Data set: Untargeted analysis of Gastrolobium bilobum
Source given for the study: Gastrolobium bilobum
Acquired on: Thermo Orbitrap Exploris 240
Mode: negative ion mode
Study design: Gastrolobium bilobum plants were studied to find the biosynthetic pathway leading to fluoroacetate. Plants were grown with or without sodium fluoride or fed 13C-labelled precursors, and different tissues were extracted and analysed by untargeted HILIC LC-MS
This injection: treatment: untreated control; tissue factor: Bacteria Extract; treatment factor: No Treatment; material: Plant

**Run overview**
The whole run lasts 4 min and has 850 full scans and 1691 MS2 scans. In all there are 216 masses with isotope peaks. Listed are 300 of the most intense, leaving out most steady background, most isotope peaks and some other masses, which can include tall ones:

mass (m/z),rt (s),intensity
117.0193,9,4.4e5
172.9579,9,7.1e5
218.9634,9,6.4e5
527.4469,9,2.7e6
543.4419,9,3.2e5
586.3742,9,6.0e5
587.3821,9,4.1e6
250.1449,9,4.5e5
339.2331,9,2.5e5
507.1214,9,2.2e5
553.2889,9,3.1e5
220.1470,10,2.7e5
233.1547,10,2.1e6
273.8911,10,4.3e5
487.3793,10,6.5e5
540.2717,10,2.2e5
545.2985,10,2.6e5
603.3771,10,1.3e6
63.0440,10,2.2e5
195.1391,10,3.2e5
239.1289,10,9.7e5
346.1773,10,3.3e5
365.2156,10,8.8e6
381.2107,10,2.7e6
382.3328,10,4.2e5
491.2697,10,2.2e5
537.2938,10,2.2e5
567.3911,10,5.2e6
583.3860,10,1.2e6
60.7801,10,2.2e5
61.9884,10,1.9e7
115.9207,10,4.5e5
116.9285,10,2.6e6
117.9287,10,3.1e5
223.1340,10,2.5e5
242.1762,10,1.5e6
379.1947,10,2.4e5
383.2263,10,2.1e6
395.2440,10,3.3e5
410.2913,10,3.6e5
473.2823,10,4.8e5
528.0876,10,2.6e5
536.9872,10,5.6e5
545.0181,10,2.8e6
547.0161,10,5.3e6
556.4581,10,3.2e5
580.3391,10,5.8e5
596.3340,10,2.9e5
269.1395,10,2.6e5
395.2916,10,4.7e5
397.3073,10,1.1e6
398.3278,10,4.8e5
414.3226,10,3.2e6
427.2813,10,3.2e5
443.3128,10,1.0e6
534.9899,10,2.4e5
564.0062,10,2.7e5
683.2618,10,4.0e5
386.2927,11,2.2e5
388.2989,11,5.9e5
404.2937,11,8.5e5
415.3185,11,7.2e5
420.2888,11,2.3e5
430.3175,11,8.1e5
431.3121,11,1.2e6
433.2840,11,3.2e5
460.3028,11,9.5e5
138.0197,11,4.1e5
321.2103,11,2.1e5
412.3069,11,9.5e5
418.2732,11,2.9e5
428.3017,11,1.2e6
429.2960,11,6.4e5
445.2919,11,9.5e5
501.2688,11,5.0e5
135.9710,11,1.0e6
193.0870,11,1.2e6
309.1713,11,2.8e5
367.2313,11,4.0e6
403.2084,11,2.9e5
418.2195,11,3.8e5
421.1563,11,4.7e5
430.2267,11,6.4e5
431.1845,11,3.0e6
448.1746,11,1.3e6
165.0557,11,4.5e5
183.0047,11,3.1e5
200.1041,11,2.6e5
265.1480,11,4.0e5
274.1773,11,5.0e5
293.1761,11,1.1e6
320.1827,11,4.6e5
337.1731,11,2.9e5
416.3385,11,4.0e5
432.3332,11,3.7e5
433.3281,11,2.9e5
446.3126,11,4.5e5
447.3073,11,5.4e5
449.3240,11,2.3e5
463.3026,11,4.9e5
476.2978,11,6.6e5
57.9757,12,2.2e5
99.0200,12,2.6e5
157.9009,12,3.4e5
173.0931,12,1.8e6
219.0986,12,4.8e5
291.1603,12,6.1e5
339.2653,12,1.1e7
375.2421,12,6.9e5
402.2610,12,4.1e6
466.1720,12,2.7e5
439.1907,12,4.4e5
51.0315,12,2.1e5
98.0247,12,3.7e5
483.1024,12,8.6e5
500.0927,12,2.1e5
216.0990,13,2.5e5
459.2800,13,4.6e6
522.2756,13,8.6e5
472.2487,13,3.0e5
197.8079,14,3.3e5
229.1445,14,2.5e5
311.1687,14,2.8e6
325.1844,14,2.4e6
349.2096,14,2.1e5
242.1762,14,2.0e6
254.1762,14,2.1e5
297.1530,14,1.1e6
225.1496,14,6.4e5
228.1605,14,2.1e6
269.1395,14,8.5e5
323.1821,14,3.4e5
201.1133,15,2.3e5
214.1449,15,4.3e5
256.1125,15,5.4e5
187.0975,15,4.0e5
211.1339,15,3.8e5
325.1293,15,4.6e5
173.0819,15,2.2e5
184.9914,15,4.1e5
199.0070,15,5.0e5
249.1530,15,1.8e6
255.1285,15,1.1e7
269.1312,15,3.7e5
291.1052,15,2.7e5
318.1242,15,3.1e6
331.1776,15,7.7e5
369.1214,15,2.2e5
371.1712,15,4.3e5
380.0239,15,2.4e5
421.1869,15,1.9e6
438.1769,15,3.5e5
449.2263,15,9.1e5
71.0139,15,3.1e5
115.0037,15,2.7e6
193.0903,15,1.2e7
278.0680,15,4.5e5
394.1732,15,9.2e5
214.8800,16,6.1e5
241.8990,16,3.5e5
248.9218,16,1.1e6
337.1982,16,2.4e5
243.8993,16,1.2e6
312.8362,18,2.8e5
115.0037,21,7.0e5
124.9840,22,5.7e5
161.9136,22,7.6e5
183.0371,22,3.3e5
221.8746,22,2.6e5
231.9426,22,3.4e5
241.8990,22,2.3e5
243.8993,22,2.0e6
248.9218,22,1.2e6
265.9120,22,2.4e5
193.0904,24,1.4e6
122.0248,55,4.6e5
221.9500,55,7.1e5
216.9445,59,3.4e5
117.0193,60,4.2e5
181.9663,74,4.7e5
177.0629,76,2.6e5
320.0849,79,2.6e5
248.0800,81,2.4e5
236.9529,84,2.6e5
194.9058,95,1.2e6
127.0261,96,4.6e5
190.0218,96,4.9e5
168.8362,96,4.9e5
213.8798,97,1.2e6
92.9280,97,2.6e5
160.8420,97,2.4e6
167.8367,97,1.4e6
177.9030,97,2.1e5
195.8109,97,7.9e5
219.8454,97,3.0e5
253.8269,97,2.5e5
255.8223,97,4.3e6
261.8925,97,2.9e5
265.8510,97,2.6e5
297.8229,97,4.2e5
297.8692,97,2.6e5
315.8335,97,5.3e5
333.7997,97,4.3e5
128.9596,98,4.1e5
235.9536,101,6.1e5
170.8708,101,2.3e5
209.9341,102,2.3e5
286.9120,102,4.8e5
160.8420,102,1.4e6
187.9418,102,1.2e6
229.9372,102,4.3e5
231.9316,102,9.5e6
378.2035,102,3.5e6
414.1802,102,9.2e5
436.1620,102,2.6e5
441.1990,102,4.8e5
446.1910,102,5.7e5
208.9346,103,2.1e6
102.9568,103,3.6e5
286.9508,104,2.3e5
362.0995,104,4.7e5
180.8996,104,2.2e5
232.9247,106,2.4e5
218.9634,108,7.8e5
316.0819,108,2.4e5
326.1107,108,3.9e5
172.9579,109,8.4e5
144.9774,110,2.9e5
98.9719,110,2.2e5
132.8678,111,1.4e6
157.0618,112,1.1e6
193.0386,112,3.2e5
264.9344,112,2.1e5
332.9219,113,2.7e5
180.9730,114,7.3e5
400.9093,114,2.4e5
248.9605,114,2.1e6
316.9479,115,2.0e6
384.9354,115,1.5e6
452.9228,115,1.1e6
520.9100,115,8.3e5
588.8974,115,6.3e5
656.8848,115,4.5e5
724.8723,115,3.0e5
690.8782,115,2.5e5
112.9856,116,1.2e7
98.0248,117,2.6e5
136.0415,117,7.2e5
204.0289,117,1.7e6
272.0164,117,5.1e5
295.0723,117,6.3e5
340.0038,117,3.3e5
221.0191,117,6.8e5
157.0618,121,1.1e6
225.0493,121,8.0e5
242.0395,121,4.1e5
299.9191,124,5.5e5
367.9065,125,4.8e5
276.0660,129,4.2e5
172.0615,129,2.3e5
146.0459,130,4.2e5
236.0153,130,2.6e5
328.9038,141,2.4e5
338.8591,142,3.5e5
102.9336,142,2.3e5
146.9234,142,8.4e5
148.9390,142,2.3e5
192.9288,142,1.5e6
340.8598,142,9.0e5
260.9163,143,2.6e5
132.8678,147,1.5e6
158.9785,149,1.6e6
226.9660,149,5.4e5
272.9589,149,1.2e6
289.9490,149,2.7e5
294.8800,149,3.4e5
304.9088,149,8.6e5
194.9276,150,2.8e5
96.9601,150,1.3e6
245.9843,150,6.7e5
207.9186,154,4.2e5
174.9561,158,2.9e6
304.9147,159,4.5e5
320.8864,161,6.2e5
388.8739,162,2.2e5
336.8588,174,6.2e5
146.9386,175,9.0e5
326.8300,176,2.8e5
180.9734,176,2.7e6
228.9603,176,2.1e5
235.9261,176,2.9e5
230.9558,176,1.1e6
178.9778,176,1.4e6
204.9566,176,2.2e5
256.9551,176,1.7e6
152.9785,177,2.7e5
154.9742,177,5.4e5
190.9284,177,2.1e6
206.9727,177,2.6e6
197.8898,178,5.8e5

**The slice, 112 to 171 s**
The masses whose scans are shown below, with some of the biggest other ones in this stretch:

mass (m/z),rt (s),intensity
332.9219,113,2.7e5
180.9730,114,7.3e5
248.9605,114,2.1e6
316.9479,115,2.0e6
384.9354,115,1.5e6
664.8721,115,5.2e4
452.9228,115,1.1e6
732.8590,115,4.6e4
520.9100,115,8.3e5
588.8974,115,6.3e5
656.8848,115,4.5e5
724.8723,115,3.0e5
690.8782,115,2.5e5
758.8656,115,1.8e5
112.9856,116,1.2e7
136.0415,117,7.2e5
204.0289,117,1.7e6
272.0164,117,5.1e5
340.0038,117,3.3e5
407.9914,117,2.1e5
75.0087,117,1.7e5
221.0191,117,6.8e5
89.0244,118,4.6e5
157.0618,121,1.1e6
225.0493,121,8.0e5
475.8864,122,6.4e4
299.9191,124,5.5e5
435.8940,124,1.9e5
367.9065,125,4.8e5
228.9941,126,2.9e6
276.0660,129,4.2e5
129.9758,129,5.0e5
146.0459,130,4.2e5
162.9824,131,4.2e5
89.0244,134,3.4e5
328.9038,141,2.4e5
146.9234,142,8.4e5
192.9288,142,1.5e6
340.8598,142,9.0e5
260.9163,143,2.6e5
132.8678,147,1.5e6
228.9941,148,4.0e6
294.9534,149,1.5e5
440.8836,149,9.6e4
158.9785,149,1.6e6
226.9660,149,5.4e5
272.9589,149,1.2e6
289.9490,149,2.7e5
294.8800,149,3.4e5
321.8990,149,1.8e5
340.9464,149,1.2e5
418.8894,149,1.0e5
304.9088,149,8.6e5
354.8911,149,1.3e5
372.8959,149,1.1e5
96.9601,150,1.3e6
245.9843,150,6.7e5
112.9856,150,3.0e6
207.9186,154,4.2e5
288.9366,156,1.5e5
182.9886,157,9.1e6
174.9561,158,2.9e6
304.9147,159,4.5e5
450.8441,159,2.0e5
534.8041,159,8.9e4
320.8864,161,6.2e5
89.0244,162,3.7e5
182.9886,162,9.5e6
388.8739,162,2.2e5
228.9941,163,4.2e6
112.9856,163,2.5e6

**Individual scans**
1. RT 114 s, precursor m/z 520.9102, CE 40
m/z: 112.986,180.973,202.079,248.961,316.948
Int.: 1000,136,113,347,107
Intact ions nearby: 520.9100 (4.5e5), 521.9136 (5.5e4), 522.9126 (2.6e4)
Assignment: Reads as inorganic or metal-containing ion. (p = 0.80)

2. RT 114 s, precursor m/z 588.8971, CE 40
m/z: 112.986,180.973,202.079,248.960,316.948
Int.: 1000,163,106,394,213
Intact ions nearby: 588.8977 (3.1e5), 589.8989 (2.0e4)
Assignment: Reads as inorganic or metal-containing ion. (p = 0.80)

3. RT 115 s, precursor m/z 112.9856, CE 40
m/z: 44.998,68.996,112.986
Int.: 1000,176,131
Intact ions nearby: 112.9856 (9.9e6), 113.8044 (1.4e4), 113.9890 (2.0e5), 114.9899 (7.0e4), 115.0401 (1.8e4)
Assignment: Best ion formula, uncertain: C2F3O2-. Some main peaks are unassigned, so the spectrum may be mixed.

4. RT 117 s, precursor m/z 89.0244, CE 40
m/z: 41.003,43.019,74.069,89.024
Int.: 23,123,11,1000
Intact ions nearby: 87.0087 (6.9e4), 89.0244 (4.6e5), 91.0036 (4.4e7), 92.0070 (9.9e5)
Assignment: The ion is C3H5O3-. (p = 1.00).
Peak assignments: m/z 89.024 C3H5O3- precursor; m/z 43.019 C2H3O- (loss of CH2O2); m/z 41.003 C2HO- (loss of CH4O2)

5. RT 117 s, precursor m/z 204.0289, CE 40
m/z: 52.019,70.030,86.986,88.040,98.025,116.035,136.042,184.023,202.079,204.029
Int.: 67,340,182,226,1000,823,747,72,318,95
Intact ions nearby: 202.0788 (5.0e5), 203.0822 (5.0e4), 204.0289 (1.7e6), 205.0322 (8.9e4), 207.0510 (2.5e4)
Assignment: C5H8FNNaO5-; most likely C4H8FNO3 as [M-H+HCOONa]-. No structure assigned. (p = 0.89). Class: Carboxylic acids and derivatives. This ion alone may not settle the call.
Peak assignments: m/z 204.029 C5H8FNNaO5- precursor; m/z 184.023 C5H7NNaO5- (loss of HF); m/z 136.042 C4H7FNO3- (loss of CHNaO2); m/z 116.035 C4H6NO3- (loss of CH2FNaO2); m/z 98.025 C4H4NO2-; m/z 88.040 C3H6NO2- (loss of C2H2FNaO3); m/z 86.986 CHFNaO2- (loss of C4H7NO3); m/z 70.030 C3H4NO- (loss of C2H4FNaO4); m/z 52.019 C3H2N-

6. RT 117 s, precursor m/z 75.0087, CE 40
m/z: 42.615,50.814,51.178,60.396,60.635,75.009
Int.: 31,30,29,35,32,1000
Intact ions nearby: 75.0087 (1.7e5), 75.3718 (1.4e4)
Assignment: Best ion formula, uncertain: C2H3O3-. May be an in-source fragment.

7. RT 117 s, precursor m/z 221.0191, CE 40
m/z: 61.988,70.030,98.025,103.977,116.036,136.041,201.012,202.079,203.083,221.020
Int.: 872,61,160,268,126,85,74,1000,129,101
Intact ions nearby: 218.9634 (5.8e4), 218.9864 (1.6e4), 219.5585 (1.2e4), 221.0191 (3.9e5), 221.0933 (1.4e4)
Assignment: No confident match or formula.

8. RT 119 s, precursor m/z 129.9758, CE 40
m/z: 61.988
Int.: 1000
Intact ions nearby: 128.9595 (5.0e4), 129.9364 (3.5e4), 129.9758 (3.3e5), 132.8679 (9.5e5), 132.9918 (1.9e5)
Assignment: Reads as salt cluster ion (CHNO5Na-). This scan alone may not settle the call. (p = 0.95)

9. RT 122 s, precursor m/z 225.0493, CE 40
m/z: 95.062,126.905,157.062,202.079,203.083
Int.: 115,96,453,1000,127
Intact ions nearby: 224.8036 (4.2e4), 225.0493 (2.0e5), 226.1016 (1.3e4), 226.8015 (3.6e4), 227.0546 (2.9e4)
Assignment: The ion is C7H10N2NaO5-. This ion alone may not settle the call. Some main peaks are unassigned, so the spectrum may be mixed.

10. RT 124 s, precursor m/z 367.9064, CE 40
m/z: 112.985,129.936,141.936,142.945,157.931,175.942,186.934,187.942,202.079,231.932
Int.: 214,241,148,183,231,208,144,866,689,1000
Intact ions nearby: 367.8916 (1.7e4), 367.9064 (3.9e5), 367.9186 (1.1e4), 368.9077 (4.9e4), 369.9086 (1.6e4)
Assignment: Reads as inorganic or metal-containing ion. (p = 0.80)

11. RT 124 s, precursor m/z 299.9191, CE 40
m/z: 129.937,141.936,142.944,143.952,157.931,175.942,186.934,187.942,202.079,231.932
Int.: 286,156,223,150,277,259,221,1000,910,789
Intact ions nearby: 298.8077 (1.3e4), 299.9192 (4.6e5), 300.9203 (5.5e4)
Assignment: Reads as inorganic or metal-containing ion. (p = 0.80)

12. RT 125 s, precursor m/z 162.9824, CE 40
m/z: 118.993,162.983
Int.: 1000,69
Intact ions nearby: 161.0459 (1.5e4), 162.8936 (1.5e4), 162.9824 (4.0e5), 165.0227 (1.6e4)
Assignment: PFPrA, O=C(O)C(F)(F)C(F)(F)F; C3HF5O2, [M-H]-. No standard was run. (p = 0.93).
Peak assignments: m/z 162.983 C3F5O2- precursor; m/z 118.993 C2F5- (loss of CO2)
Structure candidates for C3HF5O2 [M-H]-, most likely first: 0.93 PFPrA, O=C(O)C(F)(F)C(F)(F)F; 0.07 none of these

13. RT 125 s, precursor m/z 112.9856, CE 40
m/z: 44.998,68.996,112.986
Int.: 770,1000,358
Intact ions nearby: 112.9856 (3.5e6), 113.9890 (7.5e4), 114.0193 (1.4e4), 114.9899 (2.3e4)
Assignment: The ion is C2F3O2-. (p = 0.98). Class: Carboxylic acids and derivatives. May be an in-source fragment.
Peak assignments: m/z 112.986 C2F3O2- precursor; m/z 68.996 CF3- (loss of CO2)

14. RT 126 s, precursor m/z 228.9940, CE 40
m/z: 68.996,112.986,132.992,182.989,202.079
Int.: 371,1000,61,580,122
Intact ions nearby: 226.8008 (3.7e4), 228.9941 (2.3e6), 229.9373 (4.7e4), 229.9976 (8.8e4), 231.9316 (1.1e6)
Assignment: The ion is C4H3F6O4-. (p = 0.99). Class: Organooxygen compounds.
Peak assignments: m/z 182.989 C3HF6O2- (loss of CH2O2); m/z 132.992 C2HF4O2- (loss of C2H2F2O2); m/z 112.986 C2F3O2- (loss of C2H3F3O2); m/z 68.996 CF3- (loss of C3H3F3O4)

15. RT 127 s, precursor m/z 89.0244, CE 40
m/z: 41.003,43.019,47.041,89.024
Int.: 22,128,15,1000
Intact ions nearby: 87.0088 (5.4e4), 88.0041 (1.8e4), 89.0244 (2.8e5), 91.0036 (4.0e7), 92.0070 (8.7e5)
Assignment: The ion is C3H5O3-. (p = 1.00).
Peak assignments: m/z 89.024 C3H5O3- precursor; m/z 43.019 C2H3O- (loss of CH2O2); m/z 41.003 C2HO- (loss of CH4O2)

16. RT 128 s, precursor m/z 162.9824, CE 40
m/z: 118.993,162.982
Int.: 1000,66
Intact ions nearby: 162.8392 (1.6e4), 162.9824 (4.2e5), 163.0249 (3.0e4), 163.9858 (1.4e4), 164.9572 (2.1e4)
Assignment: PFPrA, O=C(O)C(F)(F)C(F)(F)F; C3HF5O2, [M-H]-. No standard was run. (p = 0.93).
Peak assignments: m/z 162.982 C3F5O2- precursor; m/z 118.993 C2F5- (loss of CO2)
Structure candidates for C3HF5O2 [M-H]-, most likely first: 0.93 PFPrA, O=C(O)C(F)(F)C(F)(F)F; 0.07 none of these

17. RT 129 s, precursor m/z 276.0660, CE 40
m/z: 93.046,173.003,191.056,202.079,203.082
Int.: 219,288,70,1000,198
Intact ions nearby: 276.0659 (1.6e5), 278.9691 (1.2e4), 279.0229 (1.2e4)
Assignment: Formula candidates: C9H14N3O5S- 0.68. The first would be C9H15N3O5S as [M-H]-. Under C9H14N3O5S-: assigned ions: 173.003 C5H5N2O3S-, 93.046 C5H5N2-.

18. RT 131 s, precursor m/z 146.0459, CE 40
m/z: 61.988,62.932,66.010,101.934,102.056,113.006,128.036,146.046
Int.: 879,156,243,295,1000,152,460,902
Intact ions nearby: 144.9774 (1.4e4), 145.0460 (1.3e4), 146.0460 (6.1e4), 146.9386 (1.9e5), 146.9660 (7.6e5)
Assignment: The ion is C5H8NO4-. (p = 1.00). Class: Carboxylic acids and derivatives.
Peak assignments: m/z 146.046 C5H8NO4- precursor; m/z 128.036 C5H6NO3- (loss of H2O); m/z 102.056 C4H8NO2- (loss of CO2)

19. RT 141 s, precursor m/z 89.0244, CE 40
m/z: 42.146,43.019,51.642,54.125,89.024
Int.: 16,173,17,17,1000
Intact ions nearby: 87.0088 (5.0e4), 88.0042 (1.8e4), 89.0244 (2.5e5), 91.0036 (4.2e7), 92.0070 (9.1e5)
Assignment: The ion is C3H5O3-. This scan alone may not settle the call. (p = 0.98).
Peak assignments: m/z 89.024 C3H5O3- precursor; m/z 43.019 C2H3O- (loss of CH2O2)

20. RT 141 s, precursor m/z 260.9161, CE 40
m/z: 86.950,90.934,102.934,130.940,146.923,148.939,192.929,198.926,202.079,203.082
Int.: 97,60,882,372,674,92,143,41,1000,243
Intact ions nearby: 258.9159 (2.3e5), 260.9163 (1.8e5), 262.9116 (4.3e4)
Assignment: Reads as inorganic or metal-containing ion. (p = 0.80)

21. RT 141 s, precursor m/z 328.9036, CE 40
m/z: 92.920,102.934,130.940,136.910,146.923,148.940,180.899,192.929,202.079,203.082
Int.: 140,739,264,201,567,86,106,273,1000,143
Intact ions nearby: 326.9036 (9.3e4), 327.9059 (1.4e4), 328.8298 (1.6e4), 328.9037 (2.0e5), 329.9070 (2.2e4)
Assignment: Reads as inorganic or metal-containing ion. (p = 0.65)

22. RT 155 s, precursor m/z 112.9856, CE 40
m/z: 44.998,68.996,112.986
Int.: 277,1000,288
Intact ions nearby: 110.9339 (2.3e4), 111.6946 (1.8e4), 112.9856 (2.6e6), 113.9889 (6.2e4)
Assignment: The ion is C2F3O2-. (p = 0.98). Class: Carboxylic acids and derivatives. May be an in-source fragment.
Peak assignments: m/z 112.986 C2F3O2- precursor; m/z 68.996 CF3- (loss of CO2)

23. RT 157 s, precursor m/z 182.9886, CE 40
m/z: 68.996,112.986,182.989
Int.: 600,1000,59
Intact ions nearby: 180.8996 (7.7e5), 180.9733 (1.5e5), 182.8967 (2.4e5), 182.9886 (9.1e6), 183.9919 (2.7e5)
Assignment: The ion is C3HF6O2-. (p = 0.99).
Peak assignments: m/z 182.989 C3HF6O2- precursor; m/z 112.986 C2F3O2- (loss of CHF3); m/z 68.996 CF3- (loss of C2HF3O2)

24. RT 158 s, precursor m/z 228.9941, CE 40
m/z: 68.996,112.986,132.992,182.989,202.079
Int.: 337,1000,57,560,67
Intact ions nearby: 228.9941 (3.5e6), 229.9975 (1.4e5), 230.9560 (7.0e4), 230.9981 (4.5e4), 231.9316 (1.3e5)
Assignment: The ion is C4H3F6O4-. (p = 0.99). Class: Organooxygen compounds.
Peak assignments: m/z 182.989 C3HF6O2- (loss of CH2O2); m/z 132.992 C2HF4O2- (loss of C2H2F2O2); m/z 112.986 C2F3O2- (loss of C2H3F3O2); m/z 68.996 CF3- (loss of C3H3F3O4)

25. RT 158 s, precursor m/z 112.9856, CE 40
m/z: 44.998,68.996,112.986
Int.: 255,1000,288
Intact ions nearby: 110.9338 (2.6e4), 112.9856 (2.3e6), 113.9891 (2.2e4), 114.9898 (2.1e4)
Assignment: The ion is C2F3O2-. (p = 0.98). Class: Carboxylic acids and derivatives. May be an in-source fragment.
Peak assignments: m/z 112.986 C2F3O2- precursor; m/z 68.996 CF3- (loss of CO2)

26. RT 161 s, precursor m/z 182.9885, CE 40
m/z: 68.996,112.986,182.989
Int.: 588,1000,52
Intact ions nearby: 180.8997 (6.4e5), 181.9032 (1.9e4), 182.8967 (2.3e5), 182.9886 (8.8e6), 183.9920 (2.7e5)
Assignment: The ion is C3HF6O2-. (p = 0.99).
Peak assignments: m/z 182.989 C3HF6O2- precursor; m/z 112.986 C2F3O2- (loss of CHF3); m/z 68.996 CF3- (loss of C2HF3O2)

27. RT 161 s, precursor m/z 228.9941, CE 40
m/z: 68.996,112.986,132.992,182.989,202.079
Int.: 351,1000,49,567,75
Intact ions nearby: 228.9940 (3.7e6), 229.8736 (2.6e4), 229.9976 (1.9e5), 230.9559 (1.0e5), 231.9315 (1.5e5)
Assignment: The ion is C4H3F6O4-. (p = 0.99). Class: Organooxygen compounds.
Peak assignments: m/z 182.989 C3HF6O2- (loss of CH2O2); m/z 132.992 C2HF4O2- (loss of C2H2F2O2); m/z 112.986 C2F3O2- (loss of C2H3F3O2); m/z 68.996 CF3- (loss of C3H3F3O4)

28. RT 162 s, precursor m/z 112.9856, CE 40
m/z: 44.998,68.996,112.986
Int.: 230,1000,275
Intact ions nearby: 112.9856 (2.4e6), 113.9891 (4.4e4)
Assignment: The ion is C2F3O2-. (p = 1.00). Class: Carboxylic acids and derivatives. May be an in-source fragment.
Peak assignments: m/z 112.986 C2F3O2- precursor; m/z 68.996 CF3- (loss of CO2)

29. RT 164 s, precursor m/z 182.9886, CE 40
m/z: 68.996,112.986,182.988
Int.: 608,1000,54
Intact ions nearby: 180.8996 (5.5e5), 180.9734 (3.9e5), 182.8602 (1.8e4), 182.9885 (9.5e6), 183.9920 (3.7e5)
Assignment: The ion is C3HF6O2-. (p = 0.99). Class: Organooxygen compounds.
Peak assignments: m/z 182.988 C3HF6O2- precursor; m/z 112.986 C2F3O2- (loss of CHF3); m/z 68.996 CF3- (loss of C2HF3O2)

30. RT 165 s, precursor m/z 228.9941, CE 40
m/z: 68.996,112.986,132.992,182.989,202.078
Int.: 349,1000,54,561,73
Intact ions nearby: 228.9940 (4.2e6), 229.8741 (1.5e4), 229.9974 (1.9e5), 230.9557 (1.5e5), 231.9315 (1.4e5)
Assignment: The ion is C4H3F6O4-. (p = 0.99). Class: Organooxygen compounds.
Peak assignments: m/z 182.989 C3HF6O2- (loss of CH2O2); m/z 132.992 C2HF4O2- (loss of C2H2F2O2); m/z 112.986 C2F3O2- (loss of C2H3F3O2); m/z 68.996 CF3- (loss of C3H3F3O4)

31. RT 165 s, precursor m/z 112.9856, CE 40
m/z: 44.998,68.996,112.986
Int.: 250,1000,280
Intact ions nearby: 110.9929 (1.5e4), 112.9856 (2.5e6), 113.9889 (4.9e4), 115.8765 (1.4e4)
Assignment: The ion is C2F3O2-. (p = 0.98). Class: Carboxylic acids and derivatives. May be an in-source fragment.
Peak assignments: m/z 112.986 C2F3O2- precursor; m/z 68.996 CF3- (loss of CO2)

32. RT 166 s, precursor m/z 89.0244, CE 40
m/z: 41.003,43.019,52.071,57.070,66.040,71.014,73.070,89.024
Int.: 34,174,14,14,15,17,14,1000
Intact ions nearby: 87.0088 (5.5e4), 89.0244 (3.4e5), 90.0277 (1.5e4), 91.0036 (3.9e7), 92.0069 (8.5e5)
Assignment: The ion is C3H5O3-. (p = 1.00).
Peak assignments: m/z 89.024 C3H5O3- precursor; m/z 71.014 C3H3O2- (loss of H2O); m/z 43.019 C2H3O- (loss of CH2O2); m/z 41.003 C2HO- (loss of CH4O2)

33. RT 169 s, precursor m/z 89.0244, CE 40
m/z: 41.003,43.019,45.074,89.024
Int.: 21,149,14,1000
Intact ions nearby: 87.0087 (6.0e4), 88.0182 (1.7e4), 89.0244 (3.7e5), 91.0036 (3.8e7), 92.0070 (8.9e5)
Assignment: The ion is C3H5O3-. (p = 1.00).
Peak assignments: m/z 89.024 C3H5O3- precursor; m/z 43.019 C2H3O- (loss of CH2O2); m/z 41.003 C2HO- (loss of CH4O2)

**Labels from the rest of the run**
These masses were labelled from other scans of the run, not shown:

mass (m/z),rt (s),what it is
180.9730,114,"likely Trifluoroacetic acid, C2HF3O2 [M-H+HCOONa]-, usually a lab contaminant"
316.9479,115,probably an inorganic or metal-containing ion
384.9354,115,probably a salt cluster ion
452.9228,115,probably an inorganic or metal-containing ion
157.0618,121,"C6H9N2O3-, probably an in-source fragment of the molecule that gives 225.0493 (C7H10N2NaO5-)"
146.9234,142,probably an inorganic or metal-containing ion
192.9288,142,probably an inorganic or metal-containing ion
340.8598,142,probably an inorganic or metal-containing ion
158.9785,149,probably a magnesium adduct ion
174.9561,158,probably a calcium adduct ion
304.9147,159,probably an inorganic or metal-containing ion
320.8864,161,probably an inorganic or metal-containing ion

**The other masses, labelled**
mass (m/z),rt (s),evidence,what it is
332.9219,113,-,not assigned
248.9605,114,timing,"probably [2M+Na-2H]- of the molecule that gives 180.9730 (likely Trifluoroacetic acid), usually a lab contaminant"
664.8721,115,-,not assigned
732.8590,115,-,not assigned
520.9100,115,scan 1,probably an inorganic or metal-containing ion
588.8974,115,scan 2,probably an inorganic or metal-containing ion
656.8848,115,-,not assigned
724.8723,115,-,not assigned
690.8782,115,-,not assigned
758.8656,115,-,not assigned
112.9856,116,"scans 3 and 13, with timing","probably [M-H]- of the molecule that gives 180.9730 (likely Trifluoroacetic acid), usually a lab contaminant"
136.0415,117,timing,probably [M-H]- of the molecule that gives 204.0289 (C4H8FNO3)
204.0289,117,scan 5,probably C4H8FNO3 [M-H+HCOONa]-
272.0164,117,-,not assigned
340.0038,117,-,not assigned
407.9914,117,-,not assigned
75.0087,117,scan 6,tentatively C2H3O3-
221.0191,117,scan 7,not assigned
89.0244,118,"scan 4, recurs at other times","C3H5O3- (perhaps background, or a peak's tail)"
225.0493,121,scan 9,probably C7H10N2NaO5- (the spectrum may be mixed)
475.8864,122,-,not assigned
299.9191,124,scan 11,probably an inorganic or metal-containing ion
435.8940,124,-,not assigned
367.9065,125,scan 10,probably an inorganic or metal-containing ion
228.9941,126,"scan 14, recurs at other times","C4H3F6O4- (perhaps background, or a peak's tail)"
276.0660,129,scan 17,not assigned
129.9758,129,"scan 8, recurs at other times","probably a salt cluster ion (perhaps background, or a peak's tail)"
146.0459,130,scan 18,C5H8NO4-
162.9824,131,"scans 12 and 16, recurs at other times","PFPrA, C3HF5O2 [M-H]- (perhaps background, or a peak's tail)"
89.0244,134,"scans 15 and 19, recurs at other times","C3H5O3- (perhaps background, or a peak's tail)"
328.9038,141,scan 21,probably an inorganic or metal-containing ion
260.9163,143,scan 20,probably an inorganic or metal-containing ion
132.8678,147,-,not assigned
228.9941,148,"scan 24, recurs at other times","C4H3F6O4- (perhaps background, or a peak's tail)"
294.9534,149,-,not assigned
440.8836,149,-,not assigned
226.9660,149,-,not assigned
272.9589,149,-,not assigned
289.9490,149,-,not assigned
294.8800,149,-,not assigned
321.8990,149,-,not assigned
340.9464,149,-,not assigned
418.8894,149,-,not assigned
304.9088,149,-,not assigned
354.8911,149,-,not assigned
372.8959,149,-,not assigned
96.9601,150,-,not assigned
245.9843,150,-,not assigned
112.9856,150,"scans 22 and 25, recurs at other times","C2F3O2- (perhaps background, or a peak's tail)"
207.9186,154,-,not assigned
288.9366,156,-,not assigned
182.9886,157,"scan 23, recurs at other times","C3HF6O2- (perhaps background, or a peak's tail)"
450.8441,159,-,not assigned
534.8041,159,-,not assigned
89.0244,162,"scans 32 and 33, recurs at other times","C3H5O3- (perhaps background, or a peak's tail)"
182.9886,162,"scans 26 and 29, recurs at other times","C3HF6O2- (perhaps background, or a peak's tail)"
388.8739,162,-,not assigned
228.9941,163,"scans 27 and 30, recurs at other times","C4H3F6O4- (perhaps background, or a peak's tail)"
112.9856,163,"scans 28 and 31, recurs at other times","C2F3O2- (perhaps background, or a peak's tail)"

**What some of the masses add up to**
- At 114 s, 3 masses probably come from one molecule, likely Trifluoroacetic acid (C2HF3O2), usually a lab contaminant: 180.9730 [M-H+HCOONa]-, 112.9856 [M-H]- and 248.9605 [2M+Na-2H]-.
- At 117 s, 2 masses probably come from one molecule, C4H8FNO3: 204.0289 [M-H+HCOONa]- and 136.0415 [M-H]-.